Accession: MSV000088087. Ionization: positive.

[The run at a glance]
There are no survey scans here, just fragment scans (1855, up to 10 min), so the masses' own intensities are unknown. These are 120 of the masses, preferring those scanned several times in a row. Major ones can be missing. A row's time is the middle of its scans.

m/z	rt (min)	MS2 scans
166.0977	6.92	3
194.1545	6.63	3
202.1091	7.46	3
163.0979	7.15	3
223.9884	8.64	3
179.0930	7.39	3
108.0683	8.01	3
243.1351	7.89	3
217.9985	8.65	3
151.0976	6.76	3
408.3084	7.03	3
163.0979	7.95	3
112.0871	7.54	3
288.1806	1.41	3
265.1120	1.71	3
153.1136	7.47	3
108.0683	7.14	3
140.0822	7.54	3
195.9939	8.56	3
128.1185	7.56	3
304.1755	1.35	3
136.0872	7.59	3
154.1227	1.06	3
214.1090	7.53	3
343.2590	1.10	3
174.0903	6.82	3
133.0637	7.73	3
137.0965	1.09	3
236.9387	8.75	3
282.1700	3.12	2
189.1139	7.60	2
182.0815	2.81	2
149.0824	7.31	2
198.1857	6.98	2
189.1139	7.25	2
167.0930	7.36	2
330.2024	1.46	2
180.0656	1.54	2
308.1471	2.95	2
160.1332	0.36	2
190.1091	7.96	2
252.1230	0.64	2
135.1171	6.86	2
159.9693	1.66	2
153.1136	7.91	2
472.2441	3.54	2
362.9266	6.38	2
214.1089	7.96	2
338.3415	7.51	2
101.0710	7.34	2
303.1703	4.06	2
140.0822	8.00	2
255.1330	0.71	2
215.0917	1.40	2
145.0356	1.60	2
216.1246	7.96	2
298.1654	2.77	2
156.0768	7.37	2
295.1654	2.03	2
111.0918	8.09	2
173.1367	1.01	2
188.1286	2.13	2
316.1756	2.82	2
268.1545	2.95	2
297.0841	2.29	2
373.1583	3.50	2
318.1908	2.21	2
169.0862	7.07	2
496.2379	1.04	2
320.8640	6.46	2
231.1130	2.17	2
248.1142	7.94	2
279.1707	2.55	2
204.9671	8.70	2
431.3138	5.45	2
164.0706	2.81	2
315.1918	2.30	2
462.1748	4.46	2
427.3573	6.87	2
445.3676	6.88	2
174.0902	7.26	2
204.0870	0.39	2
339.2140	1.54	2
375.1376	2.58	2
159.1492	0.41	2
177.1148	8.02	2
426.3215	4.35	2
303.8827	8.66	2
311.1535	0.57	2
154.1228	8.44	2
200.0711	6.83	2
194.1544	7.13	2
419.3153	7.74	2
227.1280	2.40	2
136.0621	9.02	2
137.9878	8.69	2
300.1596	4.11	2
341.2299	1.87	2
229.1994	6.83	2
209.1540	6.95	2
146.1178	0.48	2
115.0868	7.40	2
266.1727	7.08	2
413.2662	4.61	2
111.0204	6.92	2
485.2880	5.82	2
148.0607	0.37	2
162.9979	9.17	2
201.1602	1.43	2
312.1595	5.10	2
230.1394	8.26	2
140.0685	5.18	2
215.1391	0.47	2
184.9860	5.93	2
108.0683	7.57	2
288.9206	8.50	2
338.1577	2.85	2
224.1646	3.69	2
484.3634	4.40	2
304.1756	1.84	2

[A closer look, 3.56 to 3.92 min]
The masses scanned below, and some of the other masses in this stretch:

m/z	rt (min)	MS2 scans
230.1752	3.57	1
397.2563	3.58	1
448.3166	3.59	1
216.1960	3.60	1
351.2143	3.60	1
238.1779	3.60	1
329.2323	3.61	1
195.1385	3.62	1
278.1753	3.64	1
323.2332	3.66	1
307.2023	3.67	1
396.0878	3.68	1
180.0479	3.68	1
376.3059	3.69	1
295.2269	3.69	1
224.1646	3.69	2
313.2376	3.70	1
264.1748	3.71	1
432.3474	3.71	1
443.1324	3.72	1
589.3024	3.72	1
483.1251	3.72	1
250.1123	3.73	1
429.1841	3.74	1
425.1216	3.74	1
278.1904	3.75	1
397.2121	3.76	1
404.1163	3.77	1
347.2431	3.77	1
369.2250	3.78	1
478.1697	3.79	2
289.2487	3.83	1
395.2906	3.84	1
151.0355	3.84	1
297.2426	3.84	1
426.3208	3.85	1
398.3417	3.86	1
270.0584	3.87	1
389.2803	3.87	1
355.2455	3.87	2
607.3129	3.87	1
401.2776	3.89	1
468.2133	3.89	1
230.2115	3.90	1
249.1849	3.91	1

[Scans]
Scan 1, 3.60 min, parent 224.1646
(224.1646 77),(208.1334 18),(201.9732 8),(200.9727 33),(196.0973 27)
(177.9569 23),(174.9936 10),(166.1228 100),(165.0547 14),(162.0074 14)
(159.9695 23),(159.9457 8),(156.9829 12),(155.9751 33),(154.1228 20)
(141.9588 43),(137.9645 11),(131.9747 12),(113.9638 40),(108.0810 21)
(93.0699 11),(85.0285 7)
C13H22NO2+; most likely C13H21NO2 as [M+H]+. No structure assigned.

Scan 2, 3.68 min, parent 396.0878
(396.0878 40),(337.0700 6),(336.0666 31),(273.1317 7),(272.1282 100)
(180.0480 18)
Tentative formulas, best first: C19H19NNaO5S+ 0.19. Losses from the precursor: C2H4O2 to 336.0666.

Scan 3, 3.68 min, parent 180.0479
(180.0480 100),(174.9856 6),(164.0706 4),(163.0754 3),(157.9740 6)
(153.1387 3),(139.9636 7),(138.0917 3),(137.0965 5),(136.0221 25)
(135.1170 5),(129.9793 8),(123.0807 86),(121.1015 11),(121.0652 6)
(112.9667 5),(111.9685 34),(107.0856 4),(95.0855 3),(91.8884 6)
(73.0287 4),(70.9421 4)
By mass alone: 121.0652 C8H9O+.

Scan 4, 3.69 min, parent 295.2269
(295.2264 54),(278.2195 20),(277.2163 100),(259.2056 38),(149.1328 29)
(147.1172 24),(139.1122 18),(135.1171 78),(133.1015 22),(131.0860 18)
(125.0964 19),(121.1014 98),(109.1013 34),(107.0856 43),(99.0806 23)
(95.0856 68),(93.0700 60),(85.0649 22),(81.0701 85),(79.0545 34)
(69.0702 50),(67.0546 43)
Composition C18H31O3+; not identified further. (p = 1.00).
Fragment ions:
- 67.0546 C5H7+
- 69.0702 C5H9+
- 79.0545 C6H7+
- 81.0701 C6H9+
- 85.0649 C5H9O+
- 93.0700 C7H9+
- 95.0856 C7H11+
- 99.0806 C6H11O+ (C12H20O2 lost)
- 107.0856 C8H11+ (C10H20O3 lost)
- 109.1013 C8H13+ (C10H18O3 lost)
- 121.1014 C9H13+ (C9H18O3 lost)
- 125.0964 C8H13O+ (C10H18O2 lost)
- 131.0860 C10H11+
- 133.1015 C10H13+ (C8H18O3 lost)
- 135.1171 C10H15+ (C8H16O3 lost)
- 139.1122 C9H15O+ (C9H16O2 lost)
- 147.1172 C11H15+ (C7H16O3 lost)
- 149.1328 C11H17+ (C7H14O3 lost)
- 259.2056 C18H27O+ (2 H2O lost)
- 277.2163 C18H29O2+ (H2O lost)
- 295.2264 precursor

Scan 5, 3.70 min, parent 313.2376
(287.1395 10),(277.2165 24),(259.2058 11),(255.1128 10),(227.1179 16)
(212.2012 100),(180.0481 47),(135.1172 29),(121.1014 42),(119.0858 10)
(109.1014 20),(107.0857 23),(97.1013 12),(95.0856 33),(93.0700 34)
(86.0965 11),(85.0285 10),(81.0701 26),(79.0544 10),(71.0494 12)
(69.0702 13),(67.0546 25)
Losses from the precursor: 2 H2O to 277.2165, 3 H2O to 259.2058. By mass alone: 135.1172 C10H15+, 121.1014 C9H13+, 109.1014 C8H13+, 107.0857 C8H11+, 97.1013 C7H13+, 95.0856 C7H11+, 93.0700 C7H9+, 86.0965 C5H12N+, 85.0285 C4H5O2+, 81.0701 C6H9+, 79.0544 C6H7+, 71.0494 C4H7O+, 69.0702 C5H9+, 67.0546 C5H7+.

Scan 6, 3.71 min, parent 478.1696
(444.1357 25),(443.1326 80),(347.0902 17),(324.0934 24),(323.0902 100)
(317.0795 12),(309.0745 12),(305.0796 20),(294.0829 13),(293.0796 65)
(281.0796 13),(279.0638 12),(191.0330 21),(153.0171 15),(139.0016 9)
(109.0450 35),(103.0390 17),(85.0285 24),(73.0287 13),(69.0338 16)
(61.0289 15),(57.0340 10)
C24H29FNO6S+; most likely C24H25FO6S as [M+NH4]+. No structure assigned. (p = 0.84).
Fragment ions:
- 57.0340 C3H5O+
- 61.0289 C2H5O2+
- 69.0338 C4H5O+
- 73.0287 C3H5O2+
- 85.0285 C4H5O2+
- 103.0390 C4H7O3+
- 109.0450 C7H6F+
- 139.0016 C7H4FS+
- 153.0171 C8H6FS+
- 191.0330 C11H8FS+
- 281.0796 C18H14FS+ (C6H15NO6 lost)
- 317.0795 C21H14FS+
- 347.0902 C22H16FOS+
- 443.1326 C24H24FO5S+ (H2O + NH3 lost)

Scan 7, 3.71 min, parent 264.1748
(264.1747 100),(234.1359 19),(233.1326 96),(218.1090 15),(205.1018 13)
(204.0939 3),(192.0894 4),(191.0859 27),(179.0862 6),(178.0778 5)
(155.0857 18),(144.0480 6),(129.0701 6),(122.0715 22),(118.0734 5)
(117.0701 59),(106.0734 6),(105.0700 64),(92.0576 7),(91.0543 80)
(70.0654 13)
[M+H]+ of C19H21N, probably Nortriptyline, CNCCC=C1c2ccccc2CCc2ccccc21. (p = 0.74). Likely class: Dibenzocycloheptenes.
Fragment ions:
- 70.0654 C4H8N+ (C15H14 lost)
- 91.0543 C7H7+ benzyl/tropylium
- 105.0700 C8H9+ (C11H13N lost)
- 117.0701 C9H9+ (C10H13N lost)
- 129.0701 C10H9+ (C9H13N lost)
- 155.0857 C12H11+ (C7H11N lost)
- 179.0862 C14H11+ (C5H11N lost)
- 191.0859 C15H11+ (C4H11N lost)
- 205.1018 C16H13+ (C3H9N lost)
- 218.1090 C17H14+•
- 233.1326 C18H17+ (CH5N lost)
- 264.1747 precursor
Possible structures for C19H21N [M+H]+ (probability):
- Nortriptyline, CNCCC=C1c2ccccc2CCc2ccccc21, p=0.74
- not listed, p=0.26

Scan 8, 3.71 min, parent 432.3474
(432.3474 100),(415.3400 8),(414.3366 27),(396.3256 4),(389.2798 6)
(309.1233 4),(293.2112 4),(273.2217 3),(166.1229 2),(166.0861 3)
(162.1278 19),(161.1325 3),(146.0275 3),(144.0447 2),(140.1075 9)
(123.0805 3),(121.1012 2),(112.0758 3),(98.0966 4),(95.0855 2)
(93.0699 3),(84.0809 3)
C27H46NO3+; most likely C27H45NO3 as [M+H]+. No structure assigned. (p = 0.93). Likely class: Steroids and steroid derivatives.
Fragment ions:
- 84.0809 C5H10N+
- 93.0699 C7H9+
- 95.0855 C7H11+
- 98.0966 C6H12N+
- 112.0758 C6H10NO+
- 121.1012 C9H13+
- 123.0805 C8H11O+
- 140.1075 C8H14NO+
- 144.0447 C9H6NO+
- 161.1325 C12H17+
- 162.1278 C11H16N+
- 166.0861 C9H12NO2+
- 166.1229 C10H16NO+
- 273.2217 C19H29O+ (C8H17NO2 lost)
- 293.2112 C18H29O3+ (C9H17N lost)
- 396.3256 C27H42NO+ (2 H2O lost)
- 414.3366 C27H44NO2+ (H2O lost)
- 432.3474 precursor

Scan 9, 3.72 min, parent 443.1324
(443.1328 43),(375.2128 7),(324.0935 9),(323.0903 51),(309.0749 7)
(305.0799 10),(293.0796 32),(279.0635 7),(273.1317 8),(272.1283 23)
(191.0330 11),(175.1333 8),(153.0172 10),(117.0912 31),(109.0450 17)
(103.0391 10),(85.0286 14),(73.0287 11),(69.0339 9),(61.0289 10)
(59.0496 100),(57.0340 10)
By mass alone: 117.0912 C6H13O2+, 103.0391 C4H7O3+, 85.0286 C4H5O2+, 73.0287 C3H5O2+, 69.0339 C4H5O+, 61.0289 C2H5O2+, 59.0496 C3H7O+, 57.0340 C3H5O+.

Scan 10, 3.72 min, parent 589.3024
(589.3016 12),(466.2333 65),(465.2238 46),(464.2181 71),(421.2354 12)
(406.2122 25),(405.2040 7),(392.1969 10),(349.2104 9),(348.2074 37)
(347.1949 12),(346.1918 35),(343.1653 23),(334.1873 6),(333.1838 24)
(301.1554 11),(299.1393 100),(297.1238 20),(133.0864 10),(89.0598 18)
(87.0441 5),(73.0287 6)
C33H41N4O6+; most likely C33H40N4O6 as [M+H]+. No structure assigned. (p = 0.97). Likely class: Tetrapyrroles and derivatives.
Fragment ions:
- 73.0287 C3H5O2+
- 87.0441 C4H7O2+
- 297.1238 C17H17N2O3+
- 299.1393 C17H19N2O3+
- 301.1554 C17H21N2O3+
- 333.1838 C21H23N3O+•
- 343.1653 C19H23N2O4+
- 346.1918 C22H24N3O+
- 348.2074 C22H26N3O+
- 392.1969 C23H26N3O3+ (C10H15NO3 lost)
- 406.2122 C24H28N3O3+ (C9H13NO3 lost)
- 421.2354 C25H31N3O3+•
- 464.2181 C26H30N3O5+ (C7H11NO lost)
- 466.2333 C26H32N3O5+ (C7H9NO lost)
- 589.3016 precursor

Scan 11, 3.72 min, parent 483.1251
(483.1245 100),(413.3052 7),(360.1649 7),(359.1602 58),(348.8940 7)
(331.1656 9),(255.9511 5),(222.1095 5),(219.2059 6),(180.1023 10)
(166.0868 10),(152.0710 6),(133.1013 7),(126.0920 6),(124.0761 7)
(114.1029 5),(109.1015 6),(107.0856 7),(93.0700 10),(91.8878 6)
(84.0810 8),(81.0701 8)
Elutes with scan 6, and together they fit one molecule, C24H25FO6S, as [M+NH4]+ there and [M+Na]+ here. From this scan alone: Tentative formulas, best first: C20H23N2O12+ 0.57. Top candidate: [M+H]+ of C20H22N2O12. If C20H23N2O12+: fragments: 180.1023 C10H14NO2+, 166.0868 C9H12NO2+, 152.0710 C8H10NO2+, 133.1013 C10H13+, 126.0920 C7H12NO+, 124.0761 C7H10NO+, 109.1015 C8H13+, 107.0856 C8H11+, 93.0700 C7H9+, 84.0810 C5H10N+, 81.0701 C6H9+.

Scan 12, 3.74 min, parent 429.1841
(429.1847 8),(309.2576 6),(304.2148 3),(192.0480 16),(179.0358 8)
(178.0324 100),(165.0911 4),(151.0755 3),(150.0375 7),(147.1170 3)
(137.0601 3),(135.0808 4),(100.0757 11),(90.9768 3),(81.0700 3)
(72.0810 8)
C23H29N2O4S+; most likely C23H28N2O4S as [M+H]+. No structure assigned. (p = 0.89). Likely class: Benzothiazepines.
Fragment ions:
- 72.0810 C4H10N+
- 100.0757 C5H10NO+
- 150.0375 C8H8NS+
- 178.0324 C9H8NOS+
- 192.0480 C10H10NOS+
- 429.1847 precursor
Possible structures for C23H28N2O4S [M+H]+ (probability):
- CCOc1ccc(C2Sc3ccccc3N(CCN(C)C)C(=O)C2OC(C)=O)cc1 (in silico), p=0.14
- COc1ccc(C2Sc3ccccc3N(CCN(C)C)C(=O)C2OC2OC2C)cc1, p=0.04
- not listed, p=0.82

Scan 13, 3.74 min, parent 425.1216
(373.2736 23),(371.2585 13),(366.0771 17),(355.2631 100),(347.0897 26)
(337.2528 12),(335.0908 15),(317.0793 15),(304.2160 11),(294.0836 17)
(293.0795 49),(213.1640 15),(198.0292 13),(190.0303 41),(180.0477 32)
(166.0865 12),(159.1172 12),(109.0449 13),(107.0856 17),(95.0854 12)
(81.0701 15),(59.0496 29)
Losses from the precursor: C5H8O4 to 293.0795. By mass alone: 166.0865 C9H12NO2+, 159.1172 C12H15+, 107.0856 C8H11+, 95.0854 C7H11+, 81.0701 C6H9+, 59.0496 C3H7O+.

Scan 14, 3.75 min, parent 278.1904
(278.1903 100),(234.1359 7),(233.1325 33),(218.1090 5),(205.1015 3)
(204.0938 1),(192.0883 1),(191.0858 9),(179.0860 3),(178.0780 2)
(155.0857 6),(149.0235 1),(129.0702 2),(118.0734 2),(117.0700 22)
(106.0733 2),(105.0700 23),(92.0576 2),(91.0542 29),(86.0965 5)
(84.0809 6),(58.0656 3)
Putatively Amitriptyline (C20H23N, [M+H]+): C(CCN(C)C)=C1c2ccccc2CCc2ccccc21. (Benzenoids > Dibenzocycloheptenes).
Fragment ions:
- 58.0656 C3H8N+ dimethyliminium
- 84.0809 C5H10N+ (C15H14 lost)
- 91.0542 C7H7+ benzyl/tropylium
- 105.0700 C8H9+ (C12H15N lost)
- 117.0700 C9H9+ (C11H15N lost)
- 129.0702 C10H9+ (C10H15N lost)
- 155.0857 C12H11+ (C8H13N lost)
- 179.0860 C14H11+ (C6H13N lost)
- 191.0858 C15H11+ (C5H13N lost)
- 205.1015 C16H13+ (C4H11N lost)
- 218.1090 C17H14+•
- 233.1325 C18H17+ (C2H7N lost)
- 278.1903 precursor

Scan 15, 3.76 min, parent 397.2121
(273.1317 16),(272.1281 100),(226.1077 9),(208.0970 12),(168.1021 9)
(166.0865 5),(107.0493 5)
Ion formula probably C23H29N2O4+. A better scan would help confirm this. (p = 0.77).
Fragment ions:
- 107.0493 C7H7O+
- 166.0865 C9H12NO2+
- 168.1021 C9H14NO2+
- 208.0970 C11H14NO3+ (C12H15NO lost)
- 226.1077 C11H16NO4+ (C12H13N lost)
- 272.1281 C16H18NO3+ (C7H11NO lost)

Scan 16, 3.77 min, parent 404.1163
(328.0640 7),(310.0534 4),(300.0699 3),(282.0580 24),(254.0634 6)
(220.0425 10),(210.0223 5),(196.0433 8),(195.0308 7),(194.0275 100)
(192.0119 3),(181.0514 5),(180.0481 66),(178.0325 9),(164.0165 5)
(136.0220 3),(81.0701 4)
Tentative formulas, best first: C20H22NO6S+ 0.50. Top candidate: [M+H]+ of C20H21NO6S. If C20H22NO6S+: assigned product ions: 328.0640 C17H14NO4S+, 310.0534 C17H12NO3S+, 282.0580 C16H12NO2S+, 254.0634 C15H12NOS+, 220.0425 C11H10NO2S+, 210.0223 C9H8NO3S+, 196.0433 C9H10NO2S+, 194.0275 C9H8NO2S+, 180.0481 C9H10NOS+, 178.0325 C9H8NOS+, 164.0165 C8H6NOS+.

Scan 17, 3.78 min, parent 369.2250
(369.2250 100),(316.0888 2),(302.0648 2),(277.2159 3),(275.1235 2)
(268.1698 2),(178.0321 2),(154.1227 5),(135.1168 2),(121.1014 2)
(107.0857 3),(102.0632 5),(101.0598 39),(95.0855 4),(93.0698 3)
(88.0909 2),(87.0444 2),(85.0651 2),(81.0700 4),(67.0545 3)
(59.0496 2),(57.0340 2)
C18H34NaO6+; most likely C18H34O6 as [M+Na]+. No structure assigned. This ion alone may not settle the call. (p = 0.92).
Fragment ions:
- 57.0340 C3H5O+
- 59.0496 C3H7O+
- 67.0545 C5H7+
- 81.0700 C6H9+
- 85.0651 C5H9O+
- 87.0444 C4H7O2+
- 93.0698 C7H9+
- 95.0855 C7H11+
- 101.0598 C5H9O2+
- 107.0857 C8H11+
- 121.1014 C9H13+
- 135.1168 C10H15+
- 277.2159 C18H29O2+
- 369.2250 precursor

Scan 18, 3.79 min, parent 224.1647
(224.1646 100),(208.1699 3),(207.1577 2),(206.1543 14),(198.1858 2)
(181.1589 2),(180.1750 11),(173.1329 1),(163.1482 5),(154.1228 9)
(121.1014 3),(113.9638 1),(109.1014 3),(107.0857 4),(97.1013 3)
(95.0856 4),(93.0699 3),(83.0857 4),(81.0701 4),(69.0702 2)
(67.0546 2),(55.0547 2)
Composition C13H22NO2+; not identified further. (p = 0.95).
Fragment ions:
- 55.0547 C4H7+ (C9H15NO2 lost)
- 67.0546 C5H7+ (C8H15NO2 lost)
- 69.0702 C5H9+ (C8H13NO2 lost)
- 81.0701 C6H9+ (C7H13NO2 lost)
- 83.0857 C6H11+ (C7H11NO2 lost)
- 93.0699 C7H9+ (C6H13NO2 lost)
- 95.0856 C7H11+ (C6H11NO2 lost)
- 97.1013 C7H13+ (C6H9NO2 lost)
- 107.0857 C8H11+ (C5H11NO2 lost)
- 109.1014 C8H13+ (C5H9NO2 lost)
- 121.1014 C9H13+ (C4H9NO2 lost)
- 154.1228 C9H16NO+ (C4H6O lost)
- 163.1482 C12H19+ (CH3NO2 lost)
- 180.1750 C12H22N+ (CO2 lost)
- 181.1589 C12H21O+ (HNCO lost)
- 206.1543 C13H20NO+ (H2O lost)
- 224.1646 precursor

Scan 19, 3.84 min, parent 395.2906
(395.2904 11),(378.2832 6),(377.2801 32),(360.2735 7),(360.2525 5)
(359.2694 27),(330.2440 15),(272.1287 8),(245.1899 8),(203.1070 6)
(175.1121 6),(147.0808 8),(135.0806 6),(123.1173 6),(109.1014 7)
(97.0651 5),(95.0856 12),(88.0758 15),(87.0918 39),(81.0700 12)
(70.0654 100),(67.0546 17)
C22H39N2O4+; most likely C22H38N2O4 as [M+H]+. No structure assigned. (p = 0.82).
Fragment ions:
- 67.0546 C5H7+
- 70.0654 C4H8N+
- 81.0700 C6H9+
- 87.0918 C4H11N2+
- 88.0758 C4H10NO+
- 95.0856 C7H11+
- 97.0651 C6H9O+
- 109.1014 C8H13+
- 123.1173 C9H15+
- 135.0806 C9H11O+
- 147.0808 C10H11O+
- 175.1121 C12H15O+
- 203.1070 C13H15O2+
- 245.1899 C17H25O+ (C5H14N2O3 lost)
- 330.2440 C21H32NO2+
- 359.2694 C22H35N2O2+ (2 H2O lost)
- 377.2801 C22H37N2O3+ (H2O lost)
- 395.2904 precursor

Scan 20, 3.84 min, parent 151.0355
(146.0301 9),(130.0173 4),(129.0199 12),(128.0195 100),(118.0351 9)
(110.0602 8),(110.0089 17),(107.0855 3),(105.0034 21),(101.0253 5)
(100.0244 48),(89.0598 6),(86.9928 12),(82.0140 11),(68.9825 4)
Reads as magnesium adduct ion (MgC5H7N2O2+). (p = 0.79)

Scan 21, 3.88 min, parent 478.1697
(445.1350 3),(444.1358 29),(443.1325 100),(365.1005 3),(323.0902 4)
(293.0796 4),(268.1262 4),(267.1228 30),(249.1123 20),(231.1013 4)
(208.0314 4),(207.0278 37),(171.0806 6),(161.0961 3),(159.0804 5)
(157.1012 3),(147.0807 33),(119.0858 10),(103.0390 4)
C24H29FNO6S+; most likely C24H25FO6S as [M+NH4]+. No structure assigned. (p = 0.98). Likely class: Organooxygen compounds.
Fragment ions:
- 103.0390 C4H7O3+
- 119.0858 C9H11+
- 147.0807 C10H11O+
- 159.0804 C11H11O+
- 171.0806 C12H11O+
- 207.0278 C11H8FOS+
- 231.1013 C14H15O3+
- 249.1123 C14H17O4+
- 267.1228 C14H19O5+
- 443.1325 C24H24FO5S+ (H2O + NH3 lost)
Possible structures for C24H25FO6S [M+NH4]+ (probability):
- Cc1ccc(C2OC(CO)C(O)C(O)C2O)cc1Cc1ccc(-c2ccc(F)c(O)c2)s1 (in silico), p=0.05
- Cc1ccc(C2OC(CO)C(O)C(O)C2O)cc1Cc1ccc(-c2ccc(O)c(F)c2)s1 (in silico), p=0.05
- Cc1ccc(C2OC(CO)C(O)C(O)C2O)cc1Cc1ccc(-c2ccc(F)cc2O)s1 (in silico), p=0.04
- Cc1ccc(C2OC(CO)C(O)C(O)C2O)cc1Cc1sc(-c2ccc(F)cc2)cc1O (in silico), p=0.03
- not listed, p=0.83

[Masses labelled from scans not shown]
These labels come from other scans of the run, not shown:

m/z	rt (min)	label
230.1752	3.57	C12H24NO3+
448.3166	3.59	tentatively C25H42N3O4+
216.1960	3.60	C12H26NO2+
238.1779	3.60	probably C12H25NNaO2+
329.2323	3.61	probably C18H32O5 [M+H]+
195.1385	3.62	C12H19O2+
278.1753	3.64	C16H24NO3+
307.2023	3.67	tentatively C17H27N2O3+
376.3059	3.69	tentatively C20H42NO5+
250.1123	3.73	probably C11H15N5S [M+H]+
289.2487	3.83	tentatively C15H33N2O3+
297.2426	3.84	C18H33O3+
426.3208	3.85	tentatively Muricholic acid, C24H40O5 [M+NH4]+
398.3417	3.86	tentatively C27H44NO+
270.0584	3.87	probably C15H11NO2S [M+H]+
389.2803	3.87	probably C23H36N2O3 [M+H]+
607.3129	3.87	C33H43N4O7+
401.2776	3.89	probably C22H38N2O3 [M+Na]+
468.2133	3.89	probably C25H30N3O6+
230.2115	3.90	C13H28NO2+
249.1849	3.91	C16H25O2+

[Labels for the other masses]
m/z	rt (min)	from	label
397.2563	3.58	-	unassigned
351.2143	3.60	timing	probably [M+Na]+ of the molecule that gives 329.2323 (C18H32O5)
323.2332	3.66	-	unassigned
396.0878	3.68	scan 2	unassigned
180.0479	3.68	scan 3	unassigned
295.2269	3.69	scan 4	C18H31O3+
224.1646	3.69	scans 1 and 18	probably C13H21NO2 [M+H]+
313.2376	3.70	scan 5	unassigned
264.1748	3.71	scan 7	likely Nortriptyline, C19H21N [M+H]+
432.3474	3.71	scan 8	probably C27H45NO3 [M+H]+
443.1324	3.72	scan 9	unassigned
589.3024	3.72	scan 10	probably C33H40N4O6 [M+H]+
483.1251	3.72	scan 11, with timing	probably [M+Na]+ of the molecule that gives 478.1697 (C24H25FO6S)
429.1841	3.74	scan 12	probably C23H28N2O4S [M+H]+
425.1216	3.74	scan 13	unassigned
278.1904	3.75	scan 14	putatively Amitriptyline, C20H23N [M+H]+
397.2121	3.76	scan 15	tentatively C23H29N2O4+
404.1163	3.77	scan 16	unassigned
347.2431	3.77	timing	probably [M+H]+ of the molecule that gives 369.2250 (C18H34O6)
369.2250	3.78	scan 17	probably C18H34O6 [M+Na]+
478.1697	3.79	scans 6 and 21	probably C24H25FO6S [M+NH4]+
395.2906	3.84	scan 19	probably C22H38N2O4 [M+H]+
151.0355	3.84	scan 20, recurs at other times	probably a magnesium adduct ion (perhaps background, or a peak's tail)
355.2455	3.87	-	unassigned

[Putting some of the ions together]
- At 3.61 min, 2 masses probably come from one molecule, C18H32O5: 329.2323 [M+H]+ and 351.2143 [M+Na]+.
- At 3.78 min, 2 masses probably come from one molecule, C18H34O6: 369.2250 [M+Na]+ and 347.2431 [M+H]+.
- At 3.79 min, 2 masses probably come from one molecule, C24H25FO6S: 478.1697 [M+NH4]+ and 483.1251 [M+Na]+.